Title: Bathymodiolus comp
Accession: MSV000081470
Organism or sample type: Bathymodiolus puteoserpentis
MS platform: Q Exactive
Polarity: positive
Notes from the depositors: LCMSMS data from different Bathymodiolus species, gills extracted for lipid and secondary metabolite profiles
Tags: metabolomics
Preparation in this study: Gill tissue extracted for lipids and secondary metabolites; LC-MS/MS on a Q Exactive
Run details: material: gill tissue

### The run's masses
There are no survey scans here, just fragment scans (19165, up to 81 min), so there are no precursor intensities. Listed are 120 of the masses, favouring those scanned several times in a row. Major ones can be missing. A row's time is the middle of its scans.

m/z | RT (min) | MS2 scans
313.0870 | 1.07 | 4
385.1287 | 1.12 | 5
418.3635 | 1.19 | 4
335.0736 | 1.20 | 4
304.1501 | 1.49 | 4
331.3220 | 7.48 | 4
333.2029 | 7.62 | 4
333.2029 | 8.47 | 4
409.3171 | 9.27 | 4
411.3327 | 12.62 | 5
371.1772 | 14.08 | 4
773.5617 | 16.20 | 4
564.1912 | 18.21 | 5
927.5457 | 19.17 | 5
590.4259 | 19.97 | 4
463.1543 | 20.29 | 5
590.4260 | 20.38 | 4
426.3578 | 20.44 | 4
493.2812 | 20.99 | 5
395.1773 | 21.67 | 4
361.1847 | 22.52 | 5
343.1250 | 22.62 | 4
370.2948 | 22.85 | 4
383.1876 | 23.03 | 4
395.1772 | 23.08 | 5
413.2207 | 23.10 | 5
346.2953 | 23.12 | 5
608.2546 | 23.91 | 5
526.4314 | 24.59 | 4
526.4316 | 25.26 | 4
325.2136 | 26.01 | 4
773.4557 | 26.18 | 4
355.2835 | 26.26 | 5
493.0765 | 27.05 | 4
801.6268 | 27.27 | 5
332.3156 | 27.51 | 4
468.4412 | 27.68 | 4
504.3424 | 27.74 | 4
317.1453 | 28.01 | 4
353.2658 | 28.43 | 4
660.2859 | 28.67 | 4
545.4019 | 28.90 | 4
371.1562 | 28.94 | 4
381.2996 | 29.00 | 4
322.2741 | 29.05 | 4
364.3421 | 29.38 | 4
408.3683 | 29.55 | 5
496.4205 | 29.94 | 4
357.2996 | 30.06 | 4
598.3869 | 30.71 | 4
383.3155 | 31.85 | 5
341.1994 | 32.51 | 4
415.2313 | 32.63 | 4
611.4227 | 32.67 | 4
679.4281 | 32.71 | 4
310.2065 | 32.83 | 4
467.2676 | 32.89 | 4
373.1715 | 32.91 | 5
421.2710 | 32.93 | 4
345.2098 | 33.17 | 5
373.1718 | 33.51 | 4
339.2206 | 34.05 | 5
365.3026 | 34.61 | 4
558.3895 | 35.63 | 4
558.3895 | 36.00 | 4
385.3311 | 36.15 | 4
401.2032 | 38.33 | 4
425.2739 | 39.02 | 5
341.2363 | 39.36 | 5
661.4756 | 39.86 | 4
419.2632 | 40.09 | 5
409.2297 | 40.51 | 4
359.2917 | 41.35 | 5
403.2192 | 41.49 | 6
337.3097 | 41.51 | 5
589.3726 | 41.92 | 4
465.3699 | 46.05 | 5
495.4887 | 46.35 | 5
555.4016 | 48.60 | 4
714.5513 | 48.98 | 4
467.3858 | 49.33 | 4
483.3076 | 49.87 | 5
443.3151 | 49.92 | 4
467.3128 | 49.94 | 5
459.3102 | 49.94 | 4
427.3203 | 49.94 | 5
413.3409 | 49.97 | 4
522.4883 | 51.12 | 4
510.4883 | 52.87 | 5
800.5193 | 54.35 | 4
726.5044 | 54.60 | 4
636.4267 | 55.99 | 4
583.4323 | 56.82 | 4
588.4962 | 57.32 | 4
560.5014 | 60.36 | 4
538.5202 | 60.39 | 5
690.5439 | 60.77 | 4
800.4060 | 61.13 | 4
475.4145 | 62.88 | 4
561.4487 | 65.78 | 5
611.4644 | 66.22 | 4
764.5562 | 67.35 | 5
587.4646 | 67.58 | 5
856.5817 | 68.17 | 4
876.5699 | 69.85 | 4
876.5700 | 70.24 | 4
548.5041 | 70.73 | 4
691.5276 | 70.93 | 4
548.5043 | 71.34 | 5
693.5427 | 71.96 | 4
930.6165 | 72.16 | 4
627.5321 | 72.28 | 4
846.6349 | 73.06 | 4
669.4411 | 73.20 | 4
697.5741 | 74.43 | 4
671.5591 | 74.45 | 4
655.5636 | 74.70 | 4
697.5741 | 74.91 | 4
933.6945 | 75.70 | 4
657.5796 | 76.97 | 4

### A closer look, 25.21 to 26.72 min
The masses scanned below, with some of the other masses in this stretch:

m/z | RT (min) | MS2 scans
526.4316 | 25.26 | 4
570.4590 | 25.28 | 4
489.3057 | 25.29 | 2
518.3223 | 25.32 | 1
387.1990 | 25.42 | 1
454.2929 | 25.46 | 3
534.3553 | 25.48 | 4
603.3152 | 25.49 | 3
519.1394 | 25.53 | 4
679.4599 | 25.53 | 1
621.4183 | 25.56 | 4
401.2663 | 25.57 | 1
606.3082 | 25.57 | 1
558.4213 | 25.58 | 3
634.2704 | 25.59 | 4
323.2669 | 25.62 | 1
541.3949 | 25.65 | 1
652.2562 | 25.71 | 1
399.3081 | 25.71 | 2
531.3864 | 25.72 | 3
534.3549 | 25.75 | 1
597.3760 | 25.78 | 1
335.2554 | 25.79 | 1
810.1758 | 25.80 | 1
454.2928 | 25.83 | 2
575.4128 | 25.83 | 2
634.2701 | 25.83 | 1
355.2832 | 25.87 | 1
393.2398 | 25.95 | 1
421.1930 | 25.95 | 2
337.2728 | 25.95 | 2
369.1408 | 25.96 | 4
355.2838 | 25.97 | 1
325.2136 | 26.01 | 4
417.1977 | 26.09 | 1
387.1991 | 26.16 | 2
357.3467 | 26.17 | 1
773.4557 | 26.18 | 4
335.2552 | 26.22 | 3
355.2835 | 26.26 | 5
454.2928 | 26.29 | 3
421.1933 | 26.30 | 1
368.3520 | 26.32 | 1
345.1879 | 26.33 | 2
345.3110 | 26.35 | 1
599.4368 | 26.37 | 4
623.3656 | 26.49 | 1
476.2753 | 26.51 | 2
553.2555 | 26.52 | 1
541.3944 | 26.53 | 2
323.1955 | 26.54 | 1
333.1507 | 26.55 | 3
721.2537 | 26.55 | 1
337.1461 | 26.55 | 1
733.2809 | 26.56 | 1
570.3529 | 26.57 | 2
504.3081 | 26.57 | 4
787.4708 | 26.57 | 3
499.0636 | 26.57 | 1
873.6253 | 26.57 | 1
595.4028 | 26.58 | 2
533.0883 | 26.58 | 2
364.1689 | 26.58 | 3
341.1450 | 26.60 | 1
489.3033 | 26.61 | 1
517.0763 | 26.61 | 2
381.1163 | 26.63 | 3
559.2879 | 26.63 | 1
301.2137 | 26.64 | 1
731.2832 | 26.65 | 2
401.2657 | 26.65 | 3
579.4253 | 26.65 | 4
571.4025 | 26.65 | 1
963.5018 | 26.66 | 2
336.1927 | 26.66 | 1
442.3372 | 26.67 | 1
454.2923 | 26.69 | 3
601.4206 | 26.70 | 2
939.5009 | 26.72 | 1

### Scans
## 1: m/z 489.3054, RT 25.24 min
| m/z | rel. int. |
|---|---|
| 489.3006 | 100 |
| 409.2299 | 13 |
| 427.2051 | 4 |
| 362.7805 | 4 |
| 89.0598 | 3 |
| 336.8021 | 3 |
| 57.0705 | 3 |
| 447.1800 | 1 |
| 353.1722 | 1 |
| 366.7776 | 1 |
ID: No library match. No formula scored well. Small ions: 89.0598 C4H9O2+, 57.0705 C4H9+.

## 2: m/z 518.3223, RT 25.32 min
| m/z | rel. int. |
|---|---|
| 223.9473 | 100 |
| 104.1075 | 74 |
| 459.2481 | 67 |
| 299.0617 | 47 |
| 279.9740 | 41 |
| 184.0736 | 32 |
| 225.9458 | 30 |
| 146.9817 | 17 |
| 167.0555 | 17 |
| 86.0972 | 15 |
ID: Composition C24H50NNaO7P+; not identified further.

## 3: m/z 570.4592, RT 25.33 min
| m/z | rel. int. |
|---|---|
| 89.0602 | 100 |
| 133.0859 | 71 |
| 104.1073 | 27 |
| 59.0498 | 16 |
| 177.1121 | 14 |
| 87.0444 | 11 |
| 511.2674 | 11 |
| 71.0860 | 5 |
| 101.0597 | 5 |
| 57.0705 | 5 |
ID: Best ion formula, uncertain: C29H64NO9+. Estimated probability 0.66.
Peak assignments: 57.0705 C4H9+; 59.0498 C3H7O+; 71.0860 C5H11+; 87.0444 C4H7O2+; 89.0602 C4H9O2+; 101.0597 C5H9O2+; 133.0859 C6H13O3+; 177.1121 C8H17O4+

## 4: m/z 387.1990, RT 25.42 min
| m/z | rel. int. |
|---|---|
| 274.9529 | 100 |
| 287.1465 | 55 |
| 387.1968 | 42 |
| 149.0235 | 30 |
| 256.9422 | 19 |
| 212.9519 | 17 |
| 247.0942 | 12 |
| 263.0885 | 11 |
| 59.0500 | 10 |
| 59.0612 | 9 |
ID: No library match. No formula scored well.

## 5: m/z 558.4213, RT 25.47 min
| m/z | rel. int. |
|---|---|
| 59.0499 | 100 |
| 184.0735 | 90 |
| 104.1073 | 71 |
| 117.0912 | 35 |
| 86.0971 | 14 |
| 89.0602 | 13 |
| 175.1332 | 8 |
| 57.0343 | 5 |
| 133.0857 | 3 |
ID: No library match. No formula scored well. Small ions: 117.0912 C6H13O2+, 104.1073 C5H14NO+, 89.0602 C4H9O2+, 86.0971 C5H12N+.

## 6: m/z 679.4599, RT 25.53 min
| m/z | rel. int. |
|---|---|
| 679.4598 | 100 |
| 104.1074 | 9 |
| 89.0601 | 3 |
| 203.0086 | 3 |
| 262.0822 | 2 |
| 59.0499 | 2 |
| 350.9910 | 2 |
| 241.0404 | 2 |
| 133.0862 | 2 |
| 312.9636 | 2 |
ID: Composition C33H68NaO12+; not identified further. This ion alone may not settle the call.

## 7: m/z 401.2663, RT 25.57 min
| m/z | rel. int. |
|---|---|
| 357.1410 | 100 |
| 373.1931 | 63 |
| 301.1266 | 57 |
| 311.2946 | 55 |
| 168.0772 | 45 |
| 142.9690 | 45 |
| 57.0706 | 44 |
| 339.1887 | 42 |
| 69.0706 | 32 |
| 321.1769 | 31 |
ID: Best ion formula, uncertain: C23H38NaO4+. This ion alone may not settle the call.

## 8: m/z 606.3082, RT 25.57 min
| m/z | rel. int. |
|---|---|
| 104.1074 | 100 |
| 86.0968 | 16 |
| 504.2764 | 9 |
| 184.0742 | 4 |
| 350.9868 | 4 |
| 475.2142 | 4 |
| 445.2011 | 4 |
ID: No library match. No formula scored well. Small ions: 104.1074 C5H14NO+, 86.0968 C5H12N+.

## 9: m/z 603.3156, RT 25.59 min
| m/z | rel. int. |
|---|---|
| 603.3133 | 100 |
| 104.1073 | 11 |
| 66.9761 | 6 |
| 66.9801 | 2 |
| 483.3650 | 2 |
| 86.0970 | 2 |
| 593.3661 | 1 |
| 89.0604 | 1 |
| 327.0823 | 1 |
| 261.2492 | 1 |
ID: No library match. No formula scored well. Small ions: 104.1073 C5H14NO+, 89.0604 C4H9O2+, 86.0970 C5H12N+.

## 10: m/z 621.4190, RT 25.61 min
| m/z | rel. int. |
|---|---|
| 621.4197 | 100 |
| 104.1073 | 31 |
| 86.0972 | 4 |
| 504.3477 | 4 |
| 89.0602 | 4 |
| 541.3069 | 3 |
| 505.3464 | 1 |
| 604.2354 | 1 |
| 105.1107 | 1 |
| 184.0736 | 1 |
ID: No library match. No formula scored well. Small ions: 104.1073 C5H14NO+, 89.0602 C4H9O2+, 86.0972 C5H12N+.

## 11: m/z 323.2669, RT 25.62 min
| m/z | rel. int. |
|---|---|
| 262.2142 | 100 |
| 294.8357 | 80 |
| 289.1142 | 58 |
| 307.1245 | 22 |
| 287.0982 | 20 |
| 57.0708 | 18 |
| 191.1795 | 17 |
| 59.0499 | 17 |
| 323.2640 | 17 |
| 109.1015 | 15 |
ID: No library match. No formula scored well. Small ions: 109.1015 C8H13+.

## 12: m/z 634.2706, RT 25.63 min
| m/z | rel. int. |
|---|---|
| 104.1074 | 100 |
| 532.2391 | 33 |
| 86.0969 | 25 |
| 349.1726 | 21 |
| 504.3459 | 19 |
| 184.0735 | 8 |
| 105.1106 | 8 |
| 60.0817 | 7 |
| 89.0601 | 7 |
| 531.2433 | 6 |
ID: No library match. No formula scored well. Small ions: 104.1074 C5H14NO+, 89.0601 C4H9O2+, 86.0969 C5H12N+.

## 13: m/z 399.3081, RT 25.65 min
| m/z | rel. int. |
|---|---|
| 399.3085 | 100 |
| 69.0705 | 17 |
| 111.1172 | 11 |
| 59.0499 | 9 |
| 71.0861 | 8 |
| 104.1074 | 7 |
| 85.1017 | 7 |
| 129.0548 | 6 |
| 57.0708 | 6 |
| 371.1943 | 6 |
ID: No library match. No formula scored well. Small ions: 129.0548 C6H9O3+, 111.1172 C8H15+, 104.1074 C5H14NO+, 85.1017 C6H13+, 71.0861 C5H11+, 69.0705 C5H9+.

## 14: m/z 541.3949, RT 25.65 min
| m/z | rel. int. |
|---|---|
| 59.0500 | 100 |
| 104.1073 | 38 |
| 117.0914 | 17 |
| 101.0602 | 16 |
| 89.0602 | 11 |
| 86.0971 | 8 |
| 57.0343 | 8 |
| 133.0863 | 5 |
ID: [M+H]+ of C27H56O10; probably PPG (9), CC(O)COC(C)COC(C)COC(C)COC(C)COC(C)COC(C)COC(C)COC(C)CO or a near isomer. Estimated probability 0.78. Class: Organooxygen compounds.
Peak assignments: 57.0343 C3H5O+; 59.0500 C3H7O+; 89.0602 C4H9O2+; 101.0602 C5H9O2+; 117.0914 C6H13O2+; 133.0863 C6H13O3+
Candidates for C27H56O10 [M+H]+, with the chance of each: 0.38 PPG (9), CC(O)COC(C)COC(C)COC(C)COC(C)COC(C)COC(C)COC(C)COC(C)CO; 0.62 none of these

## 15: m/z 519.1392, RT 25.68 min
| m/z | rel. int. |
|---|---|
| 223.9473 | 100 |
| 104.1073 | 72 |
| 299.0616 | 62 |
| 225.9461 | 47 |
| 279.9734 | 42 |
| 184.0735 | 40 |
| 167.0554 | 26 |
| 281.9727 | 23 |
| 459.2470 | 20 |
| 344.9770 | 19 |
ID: Likely siloxane background ion. A better scan would help confirm this. Estimated probability 0.93.

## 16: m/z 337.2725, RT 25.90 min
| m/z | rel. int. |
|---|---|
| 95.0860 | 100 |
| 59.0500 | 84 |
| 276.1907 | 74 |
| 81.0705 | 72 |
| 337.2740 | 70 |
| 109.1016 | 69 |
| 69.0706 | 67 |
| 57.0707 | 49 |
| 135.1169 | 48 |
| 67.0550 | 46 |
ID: Composition C21H37O3+; not identified further. A better scan would help confirm this. Estimated probability 0.92.
Peak assignments: 57.0707 C4H9+; 59.0500 C3H7O+; 67.0550 C5H7+; 69.0706 C5H9+; 81.0705 C6H9+; 95.0860 C7H11+; 109.1016 C8H13+; 135.1169 C10H15+; 337.2740 C21H37O3+ precursor

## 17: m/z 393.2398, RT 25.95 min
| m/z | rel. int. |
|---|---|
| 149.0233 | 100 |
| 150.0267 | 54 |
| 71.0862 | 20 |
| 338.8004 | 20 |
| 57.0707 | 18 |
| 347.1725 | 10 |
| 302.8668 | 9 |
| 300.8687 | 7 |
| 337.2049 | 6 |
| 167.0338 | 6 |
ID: Composition C21H38KO4+; not identified further. This ion alone may not settle the call.

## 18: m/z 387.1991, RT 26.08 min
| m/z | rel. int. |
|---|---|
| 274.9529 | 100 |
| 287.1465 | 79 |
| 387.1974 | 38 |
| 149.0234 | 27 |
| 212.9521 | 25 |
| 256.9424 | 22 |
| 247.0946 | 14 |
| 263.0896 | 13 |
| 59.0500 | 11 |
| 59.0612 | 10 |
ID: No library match. No formula scored well. Small ions: 149.0234 C8H5O3+.

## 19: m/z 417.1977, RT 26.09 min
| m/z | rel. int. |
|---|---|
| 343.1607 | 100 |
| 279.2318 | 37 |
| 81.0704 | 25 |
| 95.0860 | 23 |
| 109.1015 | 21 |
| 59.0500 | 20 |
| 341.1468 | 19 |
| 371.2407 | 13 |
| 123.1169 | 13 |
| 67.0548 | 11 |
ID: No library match. No formula scored well. Small ions: 123.1169 C9H15+, 109.1015 C8H13+, 95.0860 C7H11+, 81.0704 C6H9+, 67.0548 C5H7+.

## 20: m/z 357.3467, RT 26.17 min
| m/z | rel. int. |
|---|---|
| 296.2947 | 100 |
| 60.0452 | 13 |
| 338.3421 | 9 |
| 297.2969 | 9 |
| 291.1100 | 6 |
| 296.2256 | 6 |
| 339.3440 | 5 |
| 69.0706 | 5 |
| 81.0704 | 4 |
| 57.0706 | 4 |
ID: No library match. Formula candidates: C21H45N2O2+ 0.20.

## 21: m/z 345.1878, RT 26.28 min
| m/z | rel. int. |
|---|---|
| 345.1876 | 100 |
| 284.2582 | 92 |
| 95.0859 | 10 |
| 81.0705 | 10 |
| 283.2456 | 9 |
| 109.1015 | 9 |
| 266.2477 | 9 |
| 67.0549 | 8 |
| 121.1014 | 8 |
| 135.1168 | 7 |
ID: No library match. No formula scored well. Small ions: 135.1168 C10H15+, 121.1014 C9H13+, 109.1015 C8H13+, 95.0859 C7H11+, 81.0705 C6H9+, 67.0549 C5H7+.

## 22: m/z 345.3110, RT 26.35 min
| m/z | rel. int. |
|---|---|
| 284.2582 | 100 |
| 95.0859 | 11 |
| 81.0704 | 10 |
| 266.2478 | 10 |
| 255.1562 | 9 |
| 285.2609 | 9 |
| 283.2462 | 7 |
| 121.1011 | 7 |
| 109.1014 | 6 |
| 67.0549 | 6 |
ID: Best ion formula, uncertain: C19H41N2O3+. A better scan would help confirm this.

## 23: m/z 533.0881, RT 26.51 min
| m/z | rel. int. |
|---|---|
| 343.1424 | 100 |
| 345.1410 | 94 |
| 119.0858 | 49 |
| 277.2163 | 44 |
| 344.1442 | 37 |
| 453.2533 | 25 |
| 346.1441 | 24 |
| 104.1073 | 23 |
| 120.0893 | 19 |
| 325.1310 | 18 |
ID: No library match. No formula scored well. Small ions: 119.0858 C9H11+, 104.1073 C5H14NO+.

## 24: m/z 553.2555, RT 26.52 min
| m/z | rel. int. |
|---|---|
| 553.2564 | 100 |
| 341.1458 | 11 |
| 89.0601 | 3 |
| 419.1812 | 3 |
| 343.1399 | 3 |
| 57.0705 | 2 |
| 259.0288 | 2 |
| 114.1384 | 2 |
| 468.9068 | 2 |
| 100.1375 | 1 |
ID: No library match. No formula scored well. Small ions: 89.0601 C4H9O2+, 57.0705 C4H9+.

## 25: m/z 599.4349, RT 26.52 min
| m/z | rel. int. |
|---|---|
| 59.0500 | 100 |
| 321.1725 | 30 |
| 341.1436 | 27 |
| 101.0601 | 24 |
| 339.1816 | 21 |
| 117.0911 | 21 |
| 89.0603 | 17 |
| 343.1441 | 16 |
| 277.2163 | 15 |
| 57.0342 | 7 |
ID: [M+H]+ of C30H62O11; probably PPG (10), CC(O)COC(C)COC(C)COC(C)COC(C)COC(C)COC(C)COC(C)COC(C)COC(C)CO or a near isomer. Estimated probability 0.86. Class: Organooxygen compounds.
Peak assignments: 57.0342 C3H5O+; 59.0500 C3H7O+; 89.0603 C4H9O2+; 101.0601 C5H9O2+; 117.0911 C6H13O2+; 277.2163 C18H29O2+
Candidates for C30H62O11 [M+H]+, with the chance of each: 0.33 PPG (10), CC(O)COC(C)COC(C)COC(C)COC(C)COC(C)COC(C)COC(C)COC(C)COC(C)CO; 0.04 CC(O)COC(C)COC(C)COC(C)COC(C)COCC(C)OCC(C)OCC(C)OCC(C)OCC(C)O; 0.63 none of these

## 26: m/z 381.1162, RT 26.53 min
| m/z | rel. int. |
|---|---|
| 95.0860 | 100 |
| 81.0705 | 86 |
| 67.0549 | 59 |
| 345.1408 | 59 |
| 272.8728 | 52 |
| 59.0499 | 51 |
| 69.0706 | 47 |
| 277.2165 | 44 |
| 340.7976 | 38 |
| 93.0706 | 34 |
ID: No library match. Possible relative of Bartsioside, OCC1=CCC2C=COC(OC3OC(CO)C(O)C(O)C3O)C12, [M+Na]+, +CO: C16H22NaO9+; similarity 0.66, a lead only. No formula scored well. Neutral losses: HCl to 345.1408. Small ions: 95.0860 C7H11+, 93.0706 C7H9+, 81.0705 C6H9+, 69.0706 C5H9+, 67.0549 C5H7+.

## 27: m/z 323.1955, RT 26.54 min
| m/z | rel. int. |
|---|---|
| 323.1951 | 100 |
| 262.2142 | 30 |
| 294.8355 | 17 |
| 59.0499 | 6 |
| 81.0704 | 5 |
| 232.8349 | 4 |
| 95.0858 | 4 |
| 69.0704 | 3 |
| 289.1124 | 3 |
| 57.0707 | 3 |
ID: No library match. No formula scored well. Small ions: 95.0858 C7H11+, 81.0704 C6H9+, 69.0704 C5H9+, 59.0499 C3H7O+.

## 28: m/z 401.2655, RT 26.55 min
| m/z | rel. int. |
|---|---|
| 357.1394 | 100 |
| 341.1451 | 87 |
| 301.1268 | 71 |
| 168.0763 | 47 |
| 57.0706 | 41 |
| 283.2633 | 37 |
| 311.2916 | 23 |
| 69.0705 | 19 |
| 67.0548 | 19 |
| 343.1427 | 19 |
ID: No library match. No formula scored well. Small ions: 69.0705 C5H9+, 67.0548 C5H7+.

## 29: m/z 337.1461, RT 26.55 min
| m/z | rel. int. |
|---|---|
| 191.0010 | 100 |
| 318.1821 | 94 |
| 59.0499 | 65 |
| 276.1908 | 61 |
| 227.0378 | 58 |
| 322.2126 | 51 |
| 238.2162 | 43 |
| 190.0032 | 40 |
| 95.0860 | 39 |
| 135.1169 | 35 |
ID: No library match. No formula scored well. Small ions: 135.1169 C10H15+, 95.0860 C7H11+.

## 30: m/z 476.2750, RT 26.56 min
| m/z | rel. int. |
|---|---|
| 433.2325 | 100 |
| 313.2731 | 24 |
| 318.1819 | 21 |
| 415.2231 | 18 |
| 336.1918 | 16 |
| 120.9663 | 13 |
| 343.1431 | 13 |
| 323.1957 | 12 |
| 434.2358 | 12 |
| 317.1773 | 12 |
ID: Best ion formula, uncertain: C21H44NNaO7P+. Estimated probability 0.68.
Peak assignments: 318.1819 C13H30NNaO4P+; 336.1918 C13H32NNaO5P+; 415.2231 C19H37NaO6P+ (C2H7NO lost); 433.2325 C19H39NaO7P+ (C2H5N lost)

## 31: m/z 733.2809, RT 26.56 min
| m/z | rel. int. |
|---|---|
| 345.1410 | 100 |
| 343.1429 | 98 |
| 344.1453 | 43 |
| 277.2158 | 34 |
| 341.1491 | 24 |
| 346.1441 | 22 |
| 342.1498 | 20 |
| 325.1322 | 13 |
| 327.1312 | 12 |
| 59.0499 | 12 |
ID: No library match. No formula scored well.

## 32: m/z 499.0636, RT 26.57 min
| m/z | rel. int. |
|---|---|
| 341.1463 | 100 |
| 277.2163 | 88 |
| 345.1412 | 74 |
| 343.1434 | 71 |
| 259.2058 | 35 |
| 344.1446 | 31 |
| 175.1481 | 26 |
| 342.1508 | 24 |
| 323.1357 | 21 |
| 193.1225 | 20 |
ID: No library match. No formula scored well.

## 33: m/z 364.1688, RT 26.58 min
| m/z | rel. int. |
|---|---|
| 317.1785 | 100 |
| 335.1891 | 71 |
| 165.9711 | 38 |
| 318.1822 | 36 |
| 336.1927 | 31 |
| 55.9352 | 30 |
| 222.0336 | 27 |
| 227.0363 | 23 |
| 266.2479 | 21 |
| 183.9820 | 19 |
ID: Likely iron adduct ion: FeC17H30N3O2+. Estimated probability 0.78.

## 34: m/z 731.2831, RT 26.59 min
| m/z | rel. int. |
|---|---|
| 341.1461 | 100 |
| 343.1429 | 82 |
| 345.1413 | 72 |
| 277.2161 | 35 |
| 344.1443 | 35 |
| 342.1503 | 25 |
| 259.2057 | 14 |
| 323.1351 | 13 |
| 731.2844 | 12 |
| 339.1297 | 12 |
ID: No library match. Formula candidates: C27H47N4O19+ 0.54. Top candidate: [M+H]+ of C27H46N4O19. Under C27H47N4O19+: assigned ions: 339.1297 C13H23O10+, 259.2057 C18H27O+.

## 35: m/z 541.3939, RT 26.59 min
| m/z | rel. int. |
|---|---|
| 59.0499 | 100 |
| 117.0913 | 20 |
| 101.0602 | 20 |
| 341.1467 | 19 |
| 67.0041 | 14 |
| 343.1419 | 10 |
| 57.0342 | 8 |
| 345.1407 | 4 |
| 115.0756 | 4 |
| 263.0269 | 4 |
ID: [M+H]+ of C27H56O10; probably PPG (9), CC(O)COC(C)COC(C)COC(C)COC(C)COC(C)COC(C)COC(C)COC(C)CO or a near isomer. Estimated probability 0.88. Class: Organooxygen compounds.
Peak assignments: 57.0342 C3H5O+; 59.0499 C3H7O+; 101.0602 C5H9O2+; 117.0913 C6H13O2+
Candidates for C27H56O10 [M+H]+, with the chance of each: 0.45 PPG (9), CC(O)COC(C)COC(C)COC(C)COC(C)COC(C)COC(C)COC(C)COC(C)CO; 0.55 none of these

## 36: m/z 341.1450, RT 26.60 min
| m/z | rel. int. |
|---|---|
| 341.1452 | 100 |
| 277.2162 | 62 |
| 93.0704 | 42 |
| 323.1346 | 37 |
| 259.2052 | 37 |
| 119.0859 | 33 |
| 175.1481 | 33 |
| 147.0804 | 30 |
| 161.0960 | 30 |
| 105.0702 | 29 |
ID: Best ion formula, uncertain: C24H22P+. May be an in-source fragment.

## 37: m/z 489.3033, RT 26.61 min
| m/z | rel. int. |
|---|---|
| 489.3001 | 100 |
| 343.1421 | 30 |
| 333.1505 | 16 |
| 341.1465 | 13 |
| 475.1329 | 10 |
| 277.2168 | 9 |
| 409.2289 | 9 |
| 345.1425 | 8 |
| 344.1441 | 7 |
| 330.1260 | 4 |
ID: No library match. No formula scored well.

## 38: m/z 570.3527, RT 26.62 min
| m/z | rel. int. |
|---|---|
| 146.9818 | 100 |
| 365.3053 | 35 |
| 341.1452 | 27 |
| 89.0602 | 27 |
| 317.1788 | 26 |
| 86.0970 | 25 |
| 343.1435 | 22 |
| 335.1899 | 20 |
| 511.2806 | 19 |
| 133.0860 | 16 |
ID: Probably LPC 20:2 or its isomer PC O-20:2, C28H54NO7P, as [M+Na]+. Estimated probability 0.75.
Peak assignments: 86.0970 C5H12N+; 146.9818 C2H5NaO4P+; 365.3053 C23H41O3+; 511.2806 C25H45NaO7P+ (C3H9N lost)

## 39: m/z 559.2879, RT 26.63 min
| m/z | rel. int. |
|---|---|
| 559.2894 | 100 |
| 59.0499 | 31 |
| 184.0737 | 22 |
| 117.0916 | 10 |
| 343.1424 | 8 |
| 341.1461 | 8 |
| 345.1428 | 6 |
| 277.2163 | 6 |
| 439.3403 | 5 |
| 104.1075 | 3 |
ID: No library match. No formula scored well. Small ions: 117.0916 C6H13O2+, 104.1075 C5H14NO+.

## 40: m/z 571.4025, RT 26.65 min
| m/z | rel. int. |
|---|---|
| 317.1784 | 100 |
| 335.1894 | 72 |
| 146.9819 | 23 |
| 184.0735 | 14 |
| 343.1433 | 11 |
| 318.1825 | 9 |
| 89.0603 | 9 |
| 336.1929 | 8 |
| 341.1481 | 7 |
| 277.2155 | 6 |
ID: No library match. No formula scored well. Small ions: 89.0603 C4H9O2+.

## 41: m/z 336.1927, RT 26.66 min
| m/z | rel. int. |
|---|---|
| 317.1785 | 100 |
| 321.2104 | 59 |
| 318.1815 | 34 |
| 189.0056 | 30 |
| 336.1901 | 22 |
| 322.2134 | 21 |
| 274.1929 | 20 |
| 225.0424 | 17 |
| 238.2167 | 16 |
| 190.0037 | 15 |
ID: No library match. No formula scored well. Neutral losses: H3PO4 to 238.2167.

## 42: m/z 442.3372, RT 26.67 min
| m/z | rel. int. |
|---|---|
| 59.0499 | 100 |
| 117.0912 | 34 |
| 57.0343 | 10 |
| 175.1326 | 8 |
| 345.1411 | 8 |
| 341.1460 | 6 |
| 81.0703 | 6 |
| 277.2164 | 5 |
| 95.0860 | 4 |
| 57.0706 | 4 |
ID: [M+NH4]+ of C21H44O8; probably PPG (7), CC(O)COC(C)COC(C)COC(C)COC(C)COC(C)COC(C)CO or a near isomer. Estimated probability 0.89.
Peak assignments: 57.0343 C3H5O+; 57.0706 C4H9+; 59.0499 C3H7O+; 81.0703 C6H9+; 95.0860 C7H11+; 117.0912 C6H13O2+; 175.1326 C9H19O3+
Candidates for C21H44O8 [M+NH4]+, with the chance of each: 0.32 PPG (7), CC(O)COC(C)COC(C)COC(C)COC(C)COC(C)COC(C)CO; 0.06 CC(O)COCC(C)OCC(C)OCC(C)OCC(C)OCC(C)OCC(C)O; 0.62 none of these

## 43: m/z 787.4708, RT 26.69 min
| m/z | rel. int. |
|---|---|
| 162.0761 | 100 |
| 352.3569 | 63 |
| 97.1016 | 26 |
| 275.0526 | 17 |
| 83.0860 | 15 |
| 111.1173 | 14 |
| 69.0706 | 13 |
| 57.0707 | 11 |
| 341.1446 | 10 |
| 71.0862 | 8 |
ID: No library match. No formula scored well. Small ions: 111.1173 C8H15+, 97.1016 C7H13+, 83.0860 C6H11+, 71.0862 C5H11+, 69.0706 C5H9+.

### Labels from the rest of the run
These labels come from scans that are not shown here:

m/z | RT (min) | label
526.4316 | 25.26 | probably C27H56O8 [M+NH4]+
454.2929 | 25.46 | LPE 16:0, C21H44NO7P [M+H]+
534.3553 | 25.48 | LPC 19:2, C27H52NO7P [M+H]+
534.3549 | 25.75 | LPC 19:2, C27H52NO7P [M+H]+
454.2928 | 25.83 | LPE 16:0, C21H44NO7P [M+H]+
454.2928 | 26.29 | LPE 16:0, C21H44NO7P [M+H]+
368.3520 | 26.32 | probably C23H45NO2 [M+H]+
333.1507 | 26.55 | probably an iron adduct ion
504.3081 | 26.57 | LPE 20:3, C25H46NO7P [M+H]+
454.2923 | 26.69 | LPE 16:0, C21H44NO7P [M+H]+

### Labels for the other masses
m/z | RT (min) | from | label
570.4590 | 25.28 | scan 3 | tentatively C29H64NO9+
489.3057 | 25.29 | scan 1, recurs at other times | not assigned (perhaps background, or a peak's tail)
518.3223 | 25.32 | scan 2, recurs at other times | probably C24H50NNaO7P+ (perhaps background, or a peak's tail)
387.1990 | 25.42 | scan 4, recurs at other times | not assigned (perhaps background, or a peak's tail)
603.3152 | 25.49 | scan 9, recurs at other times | not assigned (perhaps background, or a peak's tail)
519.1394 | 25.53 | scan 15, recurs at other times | probably a siloxane background ion (perhaps background, or a peak's tail)
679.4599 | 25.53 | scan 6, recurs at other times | probably C33H68NaO12+ (perhaps background, or a peak's tail)
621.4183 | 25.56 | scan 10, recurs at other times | not assigned (perhaps background, or a peak's tail)
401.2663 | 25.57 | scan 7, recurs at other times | tentatively C23H38NaO4+ (perhaps background, or a peak's tail)
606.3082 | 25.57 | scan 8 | not assigned
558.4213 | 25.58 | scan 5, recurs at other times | not assigned (perhaps background, or a peak's tail)
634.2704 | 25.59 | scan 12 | not assigned
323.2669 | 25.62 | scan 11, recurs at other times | not assigned (perhaps background, or a peak's tail)
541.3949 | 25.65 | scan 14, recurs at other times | likely PPG (9) or an isomer, C27H56O10 [M+H]+, usually a lab contaminant (perhaps background, or a peak's tail)
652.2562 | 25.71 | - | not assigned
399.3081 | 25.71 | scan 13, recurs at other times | not assigned (perhaps background, or a peak's tail)
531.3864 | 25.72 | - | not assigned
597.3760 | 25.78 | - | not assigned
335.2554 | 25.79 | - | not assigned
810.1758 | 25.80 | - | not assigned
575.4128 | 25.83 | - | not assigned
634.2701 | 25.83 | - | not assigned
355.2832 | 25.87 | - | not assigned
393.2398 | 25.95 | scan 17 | probably C21H38KO4+
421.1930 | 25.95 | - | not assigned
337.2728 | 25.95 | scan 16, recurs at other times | probably C21H37O3+ (perhaps background, or a peak's tail)
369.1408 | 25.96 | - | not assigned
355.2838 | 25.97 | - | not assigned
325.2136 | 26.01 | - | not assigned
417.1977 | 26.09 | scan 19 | not assigned
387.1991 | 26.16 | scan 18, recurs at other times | not assigned (perhaps background, or a peak's tail)
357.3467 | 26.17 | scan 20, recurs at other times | not assigned (perhaps background, or a peak's tail)
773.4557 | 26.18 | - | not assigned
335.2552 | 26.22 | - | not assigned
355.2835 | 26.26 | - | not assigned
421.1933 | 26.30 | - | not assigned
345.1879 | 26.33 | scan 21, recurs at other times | not assigned (perhaps background, or a peak's tail)
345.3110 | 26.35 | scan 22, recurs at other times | tentatively C19H41N2O3+ (perhaps background, or a peak's tail)
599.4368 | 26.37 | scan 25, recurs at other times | likely PPG (10) or an isomer, C30H62O11 [M+H]+, usually a lab contaminant (perhaps background, or a peak's tail)
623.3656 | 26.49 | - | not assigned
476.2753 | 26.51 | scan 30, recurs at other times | tentatively C21H44NNaO7P+ (perhaps background, or a peak's tail)
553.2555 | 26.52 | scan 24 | not assigned
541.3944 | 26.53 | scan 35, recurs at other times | likely PPG (9) or an isomer, C27H56O10 [M+H]+, usually a lab contaminant (perhaps background, or a peak's tail)
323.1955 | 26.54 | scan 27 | not assigned
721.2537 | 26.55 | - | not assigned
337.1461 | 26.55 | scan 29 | not assigned
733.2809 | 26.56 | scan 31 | not assigned
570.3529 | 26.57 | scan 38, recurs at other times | likely LPC 20:2 or its isomer PC O-20:2, C28H54NO7P [M+Na]+ (perhaps background, or a peak's tail)
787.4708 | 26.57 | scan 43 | not assigned
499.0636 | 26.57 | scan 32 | not assigned
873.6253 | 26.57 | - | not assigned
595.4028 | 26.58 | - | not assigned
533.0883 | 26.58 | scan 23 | not assigned
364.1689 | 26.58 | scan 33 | probably an iron adduct ion
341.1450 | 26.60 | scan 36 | tentatively C24H22P+
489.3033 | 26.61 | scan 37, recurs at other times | not assigned (perhaps background, or a peak's tail)
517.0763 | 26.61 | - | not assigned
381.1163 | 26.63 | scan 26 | not assigned
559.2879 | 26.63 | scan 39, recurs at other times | not assigned (perhaps background, or a peak's tail)
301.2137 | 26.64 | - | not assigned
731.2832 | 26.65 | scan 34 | not assigned
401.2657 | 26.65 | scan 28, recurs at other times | not assigned (perhaps background, or a peak's tail)
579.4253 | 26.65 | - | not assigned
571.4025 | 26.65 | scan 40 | not assigned
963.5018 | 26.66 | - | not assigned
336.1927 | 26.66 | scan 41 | not assigned
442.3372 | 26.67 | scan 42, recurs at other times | likely PPG (7) or an isomer, C21H44O8 [M+NH4]+, usually a lab contaminant (perhaps background, or a peak's tail)
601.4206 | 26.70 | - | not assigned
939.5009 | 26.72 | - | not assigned